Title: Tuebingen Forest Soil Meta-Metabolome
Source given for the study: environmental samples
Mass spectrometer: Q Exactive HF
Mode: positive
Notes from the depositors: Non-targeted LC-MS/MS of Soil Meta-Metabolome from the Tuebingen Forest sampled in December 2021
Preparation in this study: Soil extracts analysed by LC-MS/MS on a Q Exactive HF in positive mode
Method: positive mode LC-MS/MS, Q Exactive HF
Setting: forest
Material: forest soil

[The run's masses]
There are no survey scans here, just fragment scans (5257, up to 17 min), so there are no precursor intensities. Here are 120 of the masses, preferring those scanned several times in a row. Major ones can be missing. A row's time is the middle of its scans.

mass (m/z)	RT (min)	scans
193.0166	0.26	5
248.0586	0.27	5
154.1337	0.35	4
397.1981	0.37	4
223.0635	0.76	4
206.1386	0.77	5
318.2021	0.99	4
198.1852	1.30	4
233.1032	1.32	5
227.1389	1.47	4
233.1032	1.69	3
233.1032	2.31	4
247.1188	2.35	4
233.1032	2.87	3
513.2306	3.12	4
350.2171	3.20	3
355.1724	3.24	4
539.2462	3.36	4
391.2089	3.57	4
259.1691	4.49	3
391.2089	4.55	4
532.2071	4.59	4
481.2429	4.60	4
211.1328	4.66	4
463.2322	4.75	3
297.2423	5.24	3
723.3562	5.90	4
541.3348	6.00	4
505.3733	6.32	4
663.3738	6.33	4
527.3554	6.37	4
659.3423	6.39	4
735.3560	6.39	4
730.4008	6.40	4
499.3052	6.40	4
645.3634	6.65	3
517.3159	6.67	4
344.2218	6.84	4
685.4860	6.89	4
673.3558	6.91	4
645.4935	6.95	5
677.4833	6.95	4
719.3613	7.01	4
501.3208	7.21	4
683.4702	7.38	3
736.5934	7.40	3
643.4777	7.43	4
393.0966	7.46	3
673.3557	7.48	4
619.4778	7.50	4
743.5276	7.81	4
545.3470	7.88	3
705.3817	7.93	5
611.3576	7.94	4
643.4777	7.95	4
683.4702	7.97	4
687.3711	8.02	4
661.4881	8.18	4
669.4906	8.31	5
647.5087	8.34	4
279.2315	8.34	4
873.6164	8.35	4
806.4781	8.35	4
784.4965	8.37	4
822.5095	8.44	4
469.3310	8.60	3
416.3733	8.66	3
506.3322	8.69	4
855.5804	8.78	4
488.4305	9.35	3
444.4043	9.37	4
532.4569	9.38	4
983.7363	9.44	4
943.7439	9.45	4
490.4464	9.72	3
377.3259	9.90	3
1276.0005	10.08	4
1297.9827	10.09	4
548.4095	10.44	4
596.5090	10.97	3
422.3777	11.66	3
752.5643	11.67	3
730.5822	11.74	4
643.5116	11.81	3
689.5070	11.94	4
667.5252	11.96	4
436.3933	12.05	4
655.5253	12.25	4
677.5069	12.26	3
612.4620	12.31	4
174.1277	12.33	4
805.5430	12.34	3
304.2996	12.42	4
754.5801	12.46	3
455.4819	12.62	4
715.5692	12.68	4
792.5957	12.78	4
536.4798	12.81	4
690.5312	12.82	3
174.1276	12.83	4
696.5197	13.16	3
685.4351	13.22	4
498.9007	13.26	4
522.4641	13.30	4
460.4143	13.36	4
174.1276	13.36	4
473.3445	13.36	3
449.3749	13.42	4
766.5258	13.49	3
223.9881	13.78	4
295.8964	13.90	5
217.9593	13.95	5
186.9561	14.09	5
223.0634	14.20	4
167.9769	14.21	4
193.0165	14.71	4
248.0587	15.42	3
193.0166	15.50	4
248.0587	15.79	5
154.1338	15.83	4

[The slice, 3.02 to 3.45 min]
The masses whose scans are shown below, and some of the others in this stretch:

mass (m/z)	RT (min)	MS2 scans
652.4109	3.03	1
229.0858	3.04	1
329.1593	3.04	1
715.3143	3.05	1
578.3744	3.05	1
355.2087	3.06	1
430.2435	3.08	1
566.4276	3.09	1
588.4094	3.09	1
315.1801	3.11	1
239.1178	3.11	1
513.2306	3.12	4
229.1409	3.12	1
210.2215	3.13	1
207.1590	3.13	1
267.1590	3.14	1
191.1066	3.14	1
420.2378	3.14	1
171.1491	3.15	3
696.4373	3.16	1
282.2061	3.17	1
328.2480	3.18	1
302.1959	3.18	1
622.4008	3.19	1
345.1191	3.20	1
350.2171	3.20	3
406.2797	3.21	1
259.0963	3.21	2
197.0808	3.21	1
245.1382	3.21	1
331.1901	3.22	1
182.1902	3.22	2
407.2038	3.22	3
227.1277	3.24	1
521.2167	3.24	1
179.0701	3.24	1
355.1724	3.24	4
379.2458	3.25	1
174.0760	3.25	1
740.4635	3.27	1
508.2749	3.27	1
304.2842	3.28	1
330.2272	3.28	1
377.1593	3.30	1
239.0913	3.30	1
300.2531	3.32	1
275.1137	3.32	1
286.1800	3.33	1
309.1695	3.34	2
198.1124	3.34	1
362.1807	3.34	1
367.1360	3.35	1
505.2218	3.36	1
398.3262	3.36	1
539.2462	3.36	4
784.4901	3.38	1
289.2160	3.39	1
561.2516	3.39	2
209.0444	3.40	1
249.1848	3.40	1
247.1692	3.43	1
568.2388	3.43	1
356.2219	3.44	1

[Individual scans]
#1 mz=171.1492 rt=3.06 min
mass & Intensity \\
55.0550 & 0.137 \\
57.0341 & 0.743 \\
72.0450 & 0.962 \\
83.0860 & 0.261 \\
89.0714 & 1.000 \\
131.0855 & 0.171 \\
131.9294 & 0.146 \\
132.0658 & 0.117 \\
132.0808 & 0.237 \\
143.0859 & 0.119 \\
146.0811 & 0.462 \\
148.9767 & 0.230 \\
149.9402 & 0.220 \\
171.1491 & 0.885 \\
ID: Likely formula C9H18N2O ([M+H]+, ion C9H19N2O+).
Peak formulas, by exact mass:
  m/z 55.0550 C4H7+
  m/z 57.0341 C3H5O+
  m/z 72.0450 C3H6NO+ (loss of C6H13N)
  m/z 83.0860 C6H11+ (loss of C3H8N2O)
  m/z 89.0714 C3H9N2O+ (loss of C6H10)
  m/z 171.1491 C9H19N2O+ precursor

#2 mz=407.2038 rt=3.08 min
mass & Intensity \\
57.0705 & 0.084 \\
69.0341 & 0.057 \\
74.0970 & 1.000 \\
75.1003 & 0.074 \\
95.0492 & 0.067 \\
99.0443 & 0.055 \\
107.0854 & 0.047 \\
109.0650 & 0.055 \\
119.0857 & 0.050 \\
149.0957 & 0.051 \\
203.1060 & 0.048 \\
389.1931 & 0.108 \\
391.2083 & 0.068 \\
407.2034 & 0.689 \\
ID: Likely formula C20H32O7 ([M+Na]+, ion C20H32NaO7+). Much of the strong signal is not assigned to this ion.

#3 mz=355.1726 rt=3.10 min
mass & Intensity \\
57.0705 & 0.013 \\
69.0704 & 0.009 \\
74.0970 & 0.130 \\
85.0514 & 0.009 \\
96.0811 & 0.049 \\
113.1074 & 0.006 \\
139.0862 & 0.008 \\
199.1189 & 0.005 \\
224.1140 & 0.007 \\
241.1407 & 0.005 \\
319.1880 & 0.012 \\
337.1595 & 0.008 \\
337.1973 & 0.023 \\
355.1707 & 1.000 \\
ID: Fragments with one fitting formula: 96.0811 C6H10N+, 74.0970 C4H12N+, 69.0704 C5H9+. No confident formula. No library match.

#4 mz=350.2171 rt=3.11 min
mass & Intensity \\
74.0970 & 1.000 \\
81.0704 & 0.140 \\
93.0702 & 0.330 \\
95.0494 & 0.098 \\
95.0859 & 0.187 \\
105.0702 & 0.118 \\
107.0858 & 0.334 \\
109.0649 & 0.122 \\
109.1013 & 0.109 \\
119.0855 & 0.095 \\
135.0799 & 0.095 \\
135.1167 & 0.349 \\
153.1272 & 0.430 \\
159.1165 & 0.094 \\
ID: Ion formula C16H32NO7+; adduct and structure open.
Peak formulas, by exact mass:
  m/z 81.0704 C6H9+
  m/z 93.0702 C7H9+
  m/z 95.0494 C6H7O+
  m/z 95.0859 C7H11+
  m/z 105.0702 C8H9+
  m/z 107.0858 C8H11+
  m/z 109.0649 C7H9O+
  m/z 109.1013 C8H13+
  m/z 119.0855 C9H11+
  m/z 135.0799 C9H11O+
  m/z 153.1272 C10H17O+

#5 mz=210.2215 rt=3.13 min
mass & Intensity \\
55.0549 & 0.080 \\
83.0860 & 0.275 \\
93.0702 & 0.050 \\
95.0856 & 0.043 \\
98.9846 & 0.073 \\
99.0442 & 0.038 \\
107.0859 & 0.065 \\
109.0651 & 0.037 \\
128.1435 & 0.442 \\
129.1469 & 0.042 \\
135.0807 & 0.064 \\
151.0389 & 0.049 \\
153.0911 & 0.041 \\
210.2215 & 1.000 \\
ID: Likely formula C14H27N ([M+H]+, ion C14H28N+).
Peak formulas, by exact mass:
  m/z 55.0549 C4H7+
  m/z 83.0860 C6H11+
  m/z 93.0702 C7H9+
  m/z 95.0856 C7H11+
  m/z 107.0859 C8H11+
  m/z 128.1435 C8H18N+ (loss of C6H10)
  m/z 210.2215 C14H28N+ precursor
Candidates for C14H27N [M+H]+, with the chance of each:
  N-cyclohexyl-N-ethylcyclohexanamine, CCN(C1CCCCC1)C1CCCCC1, p=29%
  not listed, p=71%

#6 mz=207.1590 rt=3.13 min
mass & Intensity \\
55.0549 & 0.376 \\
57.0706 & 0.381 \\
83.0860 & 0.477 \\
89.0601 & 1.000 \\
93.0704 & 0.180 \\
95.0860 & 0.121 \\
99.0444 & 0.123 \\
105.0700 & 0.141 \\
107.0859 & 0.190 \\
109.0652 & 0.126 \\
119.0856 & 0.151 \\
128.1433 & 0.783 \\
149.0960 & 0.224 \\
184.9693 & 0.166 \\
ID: Likely formula C10H22O4 ([M+H]+, ion C10H23O4+).
Peak formulas, by exact mass:
  m/z 55.0549 C4H7+
  m/z 57.0706 C4H9+
  m/z 83.0860 C6H11+
  m/z 89.0601 C4H9O2+
  m/z 93.0704 C7H9+
  m/z 95.0860 C7H11+
  m/z 99.0444 C5H7O2+
  m/z 105.0700 C8H9+
  m/z 107.0859 C8H11+
  m/z 109.0652 C7H9O+
  m/z 119.0856 C9H11+
Candidates for C10H22O4 [M+H]+, with the chance of each:
  Triethylene glycol monobutyl ether, CCCCOCCOCCOCCO, p=16%
  not listed, p=84%

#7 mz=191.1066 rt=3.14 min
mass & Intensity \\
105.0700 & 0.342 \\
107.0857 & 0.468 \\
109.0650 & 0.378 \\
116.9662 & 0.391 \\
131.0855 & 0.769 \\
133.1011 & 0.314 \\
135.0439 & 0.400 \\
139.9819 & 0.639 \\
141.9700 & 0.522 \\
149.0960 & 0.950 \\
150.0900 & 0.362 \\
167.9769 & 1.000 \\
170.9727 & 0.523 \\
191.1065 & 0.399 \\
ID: Ion formula C12H15O2+; adduct and structure open.
Peak formulas, by exact mass:
  m/z 105.0700 C8H9+ (loss of C4H6O2)
  m/z 107.0857 C8H11+ (loss of C4H4O2)
  m/z 109.0650 C7H9O+ (loss of C5H6O)
  m/z 135.0439 C8H7O2+ (loss of C4H8)
  m/z 149.0960 C10H13O+ (loss of C2H2O)
  m/z 191.1065 C12H15O2+ precursor

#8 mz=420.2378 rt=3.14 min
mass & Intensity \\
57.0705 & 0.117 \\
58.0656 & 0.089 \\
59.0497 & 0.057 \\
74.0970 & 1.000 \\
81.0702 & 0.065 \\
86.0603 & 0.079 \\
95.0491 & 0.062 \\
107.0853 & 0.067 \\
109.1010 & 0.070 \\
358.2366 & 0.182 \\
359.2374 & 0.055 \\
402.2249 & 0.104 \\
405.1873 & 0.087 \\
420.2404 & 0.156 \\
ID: Best ion formula, uncertain: C23H34NO6+.
Peak formulas, by exact mass:
  m/z 57.0705 C4H9+
  m/z 58.0656 C3H8N+
  m/z 59.0497 C3H7O+
  m/z 74.0970 C4H12N+
  m/z 81.0702 C6H9+
  m/z 86.0603 C4H8NO+
  m/z 95.0491 C6H7O+
  m/z 107.0853 C8H11+
  m/z 109.1010 C8H13+
  m/z 420.2404 C23H34NO6+ precursor

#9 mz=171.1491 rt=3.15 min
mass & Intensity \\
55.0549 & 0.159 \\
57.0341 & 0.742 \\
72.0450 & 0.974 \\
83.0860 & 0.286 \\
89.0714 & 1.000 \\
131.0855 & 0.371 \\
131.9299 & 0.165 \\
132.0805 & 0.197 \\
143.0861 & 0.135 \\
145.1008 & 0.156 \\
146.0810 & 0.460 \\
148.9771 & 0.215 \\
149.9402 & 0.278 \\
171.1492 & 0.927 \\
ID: Likely formula C9H18N2O ([M+H]+, ion C9H19N2O+).
Peak formulas, by exact mass:
  m/z 55.0549 C4H7+
  m/z 57.0341 C3H5O+
  m/z 72.0450 C3H6NO+ (loss of C6H13N)
  m/z 83.0860 C6H11+ (loss of C3H8N2O)
  m/z 89.0714 C3H9N2O+ (loss of C6H10)
  m/z 171.1492 C9H19N2O+ precursor

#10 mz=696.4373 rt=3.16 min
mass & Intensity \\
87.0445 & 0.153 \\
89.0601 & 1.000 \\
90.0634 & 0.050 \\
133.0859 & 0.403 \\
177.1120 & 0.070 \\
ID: Likely HO-PEG15-OH, OCCOCCOCCOCCOCCOCCOCCOCCOCCOCCOCCOCCOCCOCCOCCO (C30H62O16, [M+NH4]+). Likely class: Organooxygen compounds.
Peak formulas, by exact mass:
  m/z 87.0445 C4H7O2+
  m/z 89.0601 C4H9O2+ from *CCOCCO
  m/z 177.1120 C8H17O4+ from *CCOCCOCCOCCO
Candidates for C30H62O16 [M+NH4]+, with the chance of each:
  HO-PEG15-OH, OCCOCCOCCOCCOCCOCCOCCOCCOCCOCCOCCOCCOCCOCCOCCO, p=89%
  not listed, p=11%

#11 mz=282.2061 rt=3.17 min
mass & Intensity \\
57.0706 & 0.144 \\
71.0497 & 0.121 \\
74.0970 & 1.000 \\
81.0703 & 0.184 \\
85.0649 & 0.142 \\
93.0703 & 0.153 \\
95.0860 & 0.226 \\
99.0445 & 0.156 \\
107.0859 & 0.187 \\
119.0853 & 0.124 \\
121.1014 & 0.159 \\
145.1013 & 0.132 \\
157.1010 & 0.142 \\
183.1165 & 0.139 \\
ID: Ion formula C16H28NO3+; adduct and structure open.
Peak formulas, by exact mass:
  m/z 57.0706 C4H9+
  m/z 71.0497 C4H7O+
  m/z 81.0703 C6H9+
  m/z 85.0649 C5H9O+
  m/z 93.0703 C7H9+
  m/z 95.0860 C7H11+
  m/z 99.0445 C5H7O2+
  m/z 107.0859 C8H11+
  m/z 119.0853 C9H11+
  m/z 183.1165 C14H15+

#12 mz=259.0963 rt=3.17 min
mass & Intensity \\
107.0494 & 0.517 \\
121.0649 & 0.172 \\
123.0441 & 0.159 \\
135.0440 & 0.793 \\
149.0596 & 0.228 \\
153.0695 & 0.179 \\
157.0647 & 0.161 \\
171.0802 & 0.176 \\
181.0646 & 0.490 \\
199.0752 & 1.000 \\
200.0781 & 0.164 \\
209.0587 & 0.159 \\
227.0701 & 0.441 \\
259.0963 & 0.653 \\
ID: Ion formula C15H15O4+; adduct and structure open. Likely class: Stilbenes.
Peak formulas, by exact mass:
  m/z 107.0494 C7H7O+
  m/z 121.0649 C8H9O+
  m/z 123.0441 C7H7O2+
  m/z 135.0440 C8H7O2+
  m/z 149.0596 C9H9O2+
  m/z 153.0695 C12H9+
  m/z 157.0647 C11H9O+
  m/z 171.0802 C12H11O+ (loss of C3H4O3)
  m/z 181.0646 C13H9O+ (loss of C2H6O3)
  m/z 199.0752 C13H11O2+ (loss of C2H4O2)
  m/z 227.0701 C14H11O3+ (loss of CH4O)
  m/z 259.0963 C15H15O4+ precursor

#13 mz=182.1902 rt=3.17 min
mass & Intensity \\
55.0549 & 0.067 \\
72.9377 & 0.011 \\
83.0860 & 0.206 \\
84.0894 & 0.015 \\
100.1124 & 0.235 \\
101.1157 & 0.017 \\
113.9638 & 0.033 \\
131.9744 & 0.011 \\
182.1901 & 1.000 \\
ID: Ion formula C12H24N+; adduct and structure open. Likely class: Organonitrogen compounds.
Peak formulas, by exact mass:
  m/z 55.0549 C4H7+
  m/z 83.0860 C6H11+ (loss of C6H13N)
  m/z 100.1124 C6H14N+ (loss of C6H10)
  m/z 182.1901 C12H24N+ precursor

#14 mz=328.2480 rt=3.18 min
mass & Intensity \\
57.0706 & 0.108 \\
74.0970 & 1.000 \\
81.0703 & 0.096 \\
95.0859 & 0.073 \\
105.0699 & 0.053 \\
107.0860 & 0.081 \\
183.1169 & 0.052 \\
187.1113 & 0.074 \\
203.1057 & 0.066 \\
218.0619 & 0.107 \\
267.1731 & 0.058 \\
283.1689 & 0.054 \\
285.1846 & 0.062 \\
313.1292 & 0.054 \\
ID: Best ion formula, uncertain: C18H34NO4+.
Peak formulas, by exact mass:
  m/z 57.0706 C4H9+
  m/z 81.0703 C6H9+
  m/z 95.0859 C7H11+
  m/z 105.0699 C8H9+
  m/z 107.0860 C8H11+

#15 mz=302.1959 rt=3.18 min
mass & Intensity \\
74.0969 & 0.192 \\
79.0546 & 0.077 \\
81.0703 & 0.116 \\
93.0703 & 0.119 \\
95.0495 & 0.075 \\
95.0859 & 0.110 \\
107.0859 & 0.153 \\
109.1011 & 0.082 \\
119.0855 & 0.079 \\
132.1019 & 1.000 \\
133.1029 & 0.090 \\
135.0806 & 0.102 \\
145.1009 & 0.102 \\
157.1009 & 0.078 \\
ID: Best ion formula, uncertain: C15H28NO5+.
Peak formulas, by exact mass:
  m/z 74.0969 C4H12N+
  m/z 79.0546 C6H7+
  m/z 81.0703 C6H9+
  m/z 93.0703 C7H9+
  m/z 95.0495 C6H7O+
  m/z 95.0859 C7H11+
  m/z 107.0859 C8H11+
  m/z 109.1011 C8H13+
  m/z 119.0855 C9H11+
  m/z 132.1019 C6H14NO2+
  m/z 135.0806 C9H11O+
  m/z 157.1009 C12H13+

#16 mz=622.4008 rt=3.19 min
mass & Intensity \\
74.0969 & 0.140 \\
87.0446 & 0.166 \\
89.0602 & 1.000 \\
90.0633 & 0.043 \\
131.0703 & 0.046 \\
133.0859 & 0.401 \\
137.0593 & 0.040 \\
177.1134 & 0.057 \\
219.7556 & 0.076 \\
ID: Likely formula C27H56O14 ([M+NH4]+, ion C27H60NO14+). Likely class: Organooxygen compounds.
Peak formulas, by exact mass:
  m/z 87.0446 C4H7O2+
  m/z 89.0602 C4H9O2+
  m/z 131.0703 C6H11O3+
  m/z 137.0593 C8H9O2+

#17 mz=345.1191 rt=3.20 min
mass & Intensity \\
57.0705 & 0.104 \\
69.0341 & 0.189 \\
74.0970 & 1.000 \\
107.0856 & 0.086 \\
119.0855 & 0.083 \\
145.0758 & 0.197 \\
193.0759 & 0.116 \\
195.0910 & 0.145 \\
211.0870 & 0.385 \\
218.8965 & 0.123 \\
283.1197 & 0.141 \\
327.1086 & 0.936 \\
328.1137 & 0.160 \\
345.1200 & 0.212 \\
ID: Losses from the precursor: H2O to 327.1086. Fragments with one fitting formula: 145.0758 C9H9N2+, 119.0855 C9H11+, 107.0856 C8H11+. No confident formula. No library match.

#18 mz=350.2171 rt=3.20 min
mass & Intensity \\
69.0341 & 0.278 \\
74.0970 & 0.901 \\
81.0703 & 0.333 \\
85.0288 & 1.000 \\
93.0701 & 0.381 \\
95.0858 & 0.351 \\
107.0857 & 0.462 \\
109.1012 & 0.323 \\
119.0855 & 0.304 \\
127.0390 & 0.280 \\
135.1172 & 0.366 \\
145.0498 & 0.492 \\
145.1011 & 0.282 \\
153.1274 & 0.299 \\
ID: Best ion formula, uncertain: C16H32NO7+.
Peak formulas, by exact mass:
  m/z 69.0341 C4H5O+
  m/z 74.0970 C4H12N+
  m/z 81.0703 C6H9+
  m/z 85.0288 C4H5O2+
  m/z 93.0701 C7H9+
  m/z 95.0858 C7H11+
  m/z 107.0857 C8H11+
  m/z 109.1012 C8H13+
  m/z 119.0855 C9H11+
  m/z 127.0390 C6H7O3+
  m/z 145.0498 C6H9O4+
  m/z 153.1274 C10H17O+

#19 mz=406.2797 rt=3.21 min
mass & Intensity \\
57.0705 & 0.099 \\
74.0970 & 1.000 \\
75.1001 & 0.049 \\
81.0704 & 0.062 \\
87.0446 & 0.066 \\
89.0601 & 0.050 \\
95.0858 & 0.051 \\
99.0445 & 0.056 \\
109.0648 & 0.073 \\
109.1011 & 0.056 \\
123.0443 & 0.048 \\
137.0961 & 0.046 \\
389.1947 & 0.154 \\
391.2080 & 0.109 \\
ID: Best ion formula, uncertain: C20H40NO7+.
Peak formulas, by exact mass:
  m/z 57.0705 C4H9+
  m/z 74.0970 C4H12N+
  m/z 81.0704 C6H9+
  m/z 87.0446 C4H7O2+
  m/z 89.0601 C4H9O2+
  m/z 95.0858 C7H11+
  m/z 99.0445 C5H7O2+
  m/z 109.0648 C7H9O+
  m/z 109.1011 C8H13+
  m/z 123.0443 C7H7O2+
  m/z 137.0961 C9H13O+

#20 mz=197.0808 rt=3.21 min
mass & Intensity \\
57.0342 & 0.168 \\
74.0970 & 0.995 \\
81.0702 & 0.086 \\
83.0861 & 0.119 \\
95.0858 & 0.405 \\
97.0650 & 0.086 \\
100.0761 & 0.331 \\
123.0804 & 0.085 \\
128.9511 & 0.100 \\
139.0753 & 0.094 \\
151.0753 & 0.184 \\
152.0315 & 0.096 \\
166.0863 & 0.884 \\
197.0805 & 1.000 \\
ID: Ion formula C10H13O4+; adduct and structure open. Much of the strong signal is not assigned to this ion.

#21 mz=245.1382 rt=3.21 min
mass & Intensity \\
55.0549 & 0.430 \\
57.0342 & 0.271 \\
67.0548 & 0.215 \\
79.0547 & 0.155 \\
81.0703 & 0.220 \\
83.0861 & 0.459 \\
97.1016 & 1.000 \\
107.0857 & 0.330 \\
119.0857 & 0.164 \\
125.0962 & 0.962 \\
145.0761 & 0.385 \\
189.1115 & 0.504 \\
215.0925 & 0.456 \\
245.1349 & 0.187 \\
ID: Ion formula C12H21O5+; adduct and structure open.
Peak formulas, by exact mass:
  m/z 55.0549 C4H7+
  m/z 57.0342 C3H5O+
  m/z 67.0548 C5H7+
  m/z 79.0547 C6H7+
  m/z 81.0703 C6H9+
  m/z 83.0861 C6H11+
  m/z 97.1016 C7H13+
  m/z 107.0857 C8H11+
  m/z 119.0857 C9H11+
  m/z 125.0962 C8H13O+
  m/z 189.1115 C9H17O4+ (loss of C3H4O)
  m/z 215.0925 C10H15O5+ (loss of C2H6)

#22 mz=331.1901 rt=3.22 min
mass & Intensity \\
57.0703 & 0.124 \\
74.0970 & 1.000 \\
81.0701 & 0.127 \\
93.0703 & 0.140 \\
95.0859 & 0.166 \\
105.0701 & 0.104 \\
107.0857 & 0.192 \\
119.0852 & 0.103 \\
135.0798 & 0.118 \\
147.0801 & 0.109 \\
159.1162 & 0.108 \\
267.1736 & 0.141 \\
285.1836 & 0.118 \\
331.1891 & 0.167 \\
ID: Ion formula C20H27O4+; adduct and structure open.
Peak formulas, by exact mass:
  m/z 57.0703 C4H9+
  m/z 81.0701 C6H9+
  m/z 93.0703 C7H9+
  m/z 95.0859 C7H11+
  m/z 105.0701 C8H9+
  m/z 107.0857 C8H11+
  m/z 119.0852 C9H11+
  m/z 135.0798 C9H11O+
  m/z 147.0801 C10H11O+
  m/z 331.1891 C20H27O4+ precursor

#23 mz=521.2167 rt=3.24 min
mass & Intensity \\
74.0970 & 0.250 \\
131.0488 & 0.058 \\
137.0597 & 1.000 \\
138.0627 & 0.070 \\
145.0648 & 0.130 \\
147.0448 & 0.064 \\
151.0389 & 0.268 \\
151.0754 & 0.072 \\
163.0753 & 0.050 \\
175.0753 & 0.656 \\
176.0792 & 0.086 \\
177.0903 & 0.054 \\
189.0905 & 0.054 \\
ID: Fragments with one fitting formula: 151.0754 C9H11O2+, 137.0597 C8H9O2+. No confident formula. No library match.

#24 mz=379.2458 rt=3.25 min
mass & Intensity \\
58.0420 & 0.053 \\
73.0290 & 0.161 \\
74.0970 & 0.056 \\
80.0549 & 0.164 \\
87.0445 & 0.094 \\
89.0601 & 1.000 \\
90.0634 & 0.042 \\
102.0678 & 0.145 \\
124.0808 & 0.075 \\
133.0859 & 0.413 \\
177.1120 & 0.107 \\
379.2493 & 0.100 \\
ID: Fragments with one fitting formula: 89.0601 C4H9O2+, 87.0445 C4H7O2+, 74.0970 C4H12N+. Often a marker: 89.0601 (polyethylene glycol unit); isomers are possible. No confident formula. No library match.

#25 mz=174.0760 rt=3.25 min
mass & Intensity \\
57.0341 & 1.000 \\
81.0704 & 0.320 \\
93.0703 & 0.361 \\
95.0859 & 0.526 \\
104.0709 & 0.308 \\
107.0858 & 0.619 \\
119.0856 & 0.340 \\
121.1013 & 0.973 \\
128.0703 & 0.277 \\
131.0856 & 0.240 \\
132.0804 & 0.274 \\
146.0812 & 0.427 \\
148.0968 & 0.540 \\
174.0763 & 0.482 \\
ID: Best ion formula, uncertain: C7H12NO4+. This scan alone may not settle the call.

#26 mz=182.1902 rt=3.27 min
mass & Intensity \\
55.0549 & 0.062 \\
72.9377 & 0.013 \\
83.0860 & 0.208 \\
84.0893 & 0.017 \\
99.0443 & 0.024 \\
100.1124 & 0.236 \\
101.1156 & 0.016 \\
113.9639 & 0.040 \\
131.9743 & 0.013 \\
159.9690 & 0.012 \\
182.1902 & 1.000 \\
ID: Ion formula C12H24N+; adduct and structure open. Likely class: Organonitrogen compounds.
Peak formulas, by exact mass:
  m/z 55.0549 C4H7+
  m/z 83.0860 C6H11+ (loss of C6H13N)
  m/z 100.1124 C6H14N+ (loss of C6H10)
  m/z 182.1902 C12H24N+ precursor

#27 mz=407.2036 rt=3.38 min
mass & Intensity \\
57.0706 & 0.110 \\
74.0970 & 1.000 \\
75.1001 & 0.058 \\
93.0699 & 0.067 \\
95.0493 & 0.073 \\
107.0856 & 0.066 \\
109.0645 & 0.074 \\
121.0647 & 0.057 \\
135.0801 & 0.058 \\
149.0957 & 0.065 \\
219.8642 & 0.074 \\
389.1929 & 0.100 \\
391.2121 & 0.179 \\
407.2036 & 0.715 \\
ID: Likely formula C20H32O7 ([M+Na]+, ion C20H32NaO7+).

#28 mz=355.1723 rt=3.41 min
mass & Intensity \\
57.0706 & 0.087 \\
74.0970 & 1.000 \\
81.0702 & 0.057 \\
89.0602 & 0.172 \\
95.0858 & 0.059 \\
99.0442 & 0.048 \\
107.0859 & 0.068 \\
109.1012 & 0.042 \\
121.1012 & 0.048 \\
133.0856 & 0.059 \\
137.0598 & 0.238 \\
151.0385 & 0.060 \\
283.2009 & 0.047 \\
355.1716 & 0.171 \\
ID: Best ion formula, uncertain: C16H28NaO7+. This spectrum alone may not be enough to confirm it. Much of the strong signal is not assigned to this ion.

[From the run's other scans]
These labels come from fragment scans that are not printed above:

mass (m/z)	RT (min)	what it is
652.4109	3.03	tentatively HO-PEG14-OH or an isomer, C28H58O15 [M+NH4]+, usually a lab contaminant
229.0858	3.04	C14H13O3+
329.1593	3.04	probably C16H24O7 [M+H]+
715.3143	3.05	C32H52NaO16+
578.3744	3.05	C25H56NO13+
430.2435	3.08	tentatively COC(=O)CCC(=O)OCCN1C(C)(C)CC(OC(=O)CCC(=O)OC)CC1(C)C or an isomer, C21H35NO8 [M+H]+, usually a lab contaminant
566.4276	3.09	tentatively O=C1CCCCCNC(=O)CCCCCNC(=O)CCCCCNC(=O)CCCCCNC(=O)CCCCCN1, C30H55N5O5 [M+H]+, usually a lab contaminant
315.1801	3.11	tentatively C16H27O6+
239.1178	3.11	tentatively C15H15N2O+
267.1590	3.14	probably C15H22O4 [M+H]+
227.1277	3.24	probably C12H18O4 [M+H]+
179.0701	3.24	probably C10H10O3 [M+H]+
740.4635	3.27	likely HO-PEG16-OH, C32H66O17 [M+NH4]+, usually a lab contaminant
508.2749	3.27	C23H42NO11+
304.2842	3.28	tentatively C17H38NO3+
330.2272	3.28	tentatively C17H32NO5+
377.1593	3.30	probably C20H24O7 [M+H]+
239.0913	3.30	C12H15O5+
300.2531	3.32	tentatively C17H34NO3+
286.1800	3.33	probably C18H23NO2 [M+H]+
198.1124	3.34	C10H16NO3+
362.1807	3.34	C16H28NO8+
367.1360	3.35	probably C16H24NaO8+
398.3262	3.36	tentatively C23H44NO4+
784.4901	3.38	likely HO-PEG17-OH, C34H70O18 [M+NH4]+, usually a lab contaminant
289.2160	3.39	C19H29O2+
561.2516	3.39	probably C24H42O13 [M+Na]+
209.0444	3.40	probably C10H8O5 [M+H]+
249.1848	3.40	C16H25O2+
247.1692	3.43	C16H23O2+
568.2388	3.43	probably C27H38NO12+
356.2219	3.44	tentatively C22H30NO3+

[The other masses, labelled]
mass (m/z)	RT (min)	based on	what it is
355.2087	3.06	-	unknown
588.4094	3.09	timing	probably [M+Na]+ of the molecule that gives 566.4276 (C30H55N5O5), usually a lab contaminant
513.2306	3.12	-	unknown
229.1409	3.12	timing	probably [M+Na]+ of the molecule that gives 207.1590 (C10H22O4)
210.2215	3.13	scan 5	probably C14H27N [M+H]+
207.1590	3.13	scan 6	probably C10H22O4 [M+H]+
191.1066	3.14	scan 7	C12H15O2+
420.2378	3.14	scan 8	tentatively C23H34NO6+
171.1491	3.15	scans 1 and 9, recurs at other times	probably C9H18N2O [M+H]+ (perhaps background, or a peak's tail)
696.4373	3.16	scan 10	likely HO-PEG15-OH, C30H62O16 [M+NH4]+, usually a lab contaminant
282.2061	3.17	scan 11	C16H28NO3+
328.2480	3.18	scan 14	tentatively C18H34NO4+
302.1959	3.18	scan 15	tentatively C15H28NO5+
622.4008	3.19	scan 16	probably C27H56O14 [M+NH4]+
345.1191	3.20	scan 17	unknown
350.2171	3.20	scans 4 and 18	C16H32NO7+
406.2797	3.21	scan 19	tentatively C20H40NO7+
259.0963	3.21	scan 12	C15H15O4+
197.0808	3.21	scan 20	probably C10H13O4+ (the spectrum may be mixed)
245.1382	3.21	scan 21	C12H21O5+
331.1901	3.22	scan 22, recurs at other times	C20H27O4+ (perhaps background, or a peak's tail)
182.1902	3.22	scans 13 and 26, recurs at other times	C12H24N+ (perhaps background, or a peak's tail)
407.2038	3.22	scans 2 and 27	probably C20H32O7 [M+Na]+ (the spectrum may be mixed)
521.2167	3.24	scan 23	unknown
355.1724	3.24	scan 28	tentatively C16H28NaO7+ (the spectrum may be mixed)
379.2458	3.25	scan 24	unknown
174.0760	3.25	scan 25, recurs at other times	tentatively C7H12NO4+ (perhaps background, or a peak's tail)
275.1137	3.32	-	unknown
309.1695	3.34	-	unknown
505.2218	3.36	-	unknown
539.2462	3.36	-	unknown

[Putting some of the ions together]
- At 3.09 min, 2 masses probably come from one molecule, tentatively O=C1CCCCCNC(=O)CCCCCNC(=O)CCCCCNC(=O)CCCCCNC(=O)CCCCCN1 (C30H55N5O5), usually a lab contaminant: 566.4276 [M+H]+ and 588.4094 [M+Na]+.
- At 3.13 min, 2 masses probably come from one molecule, C10H22O4: 207.1590 [M+H]+ and 229.1409 [M+Na]+.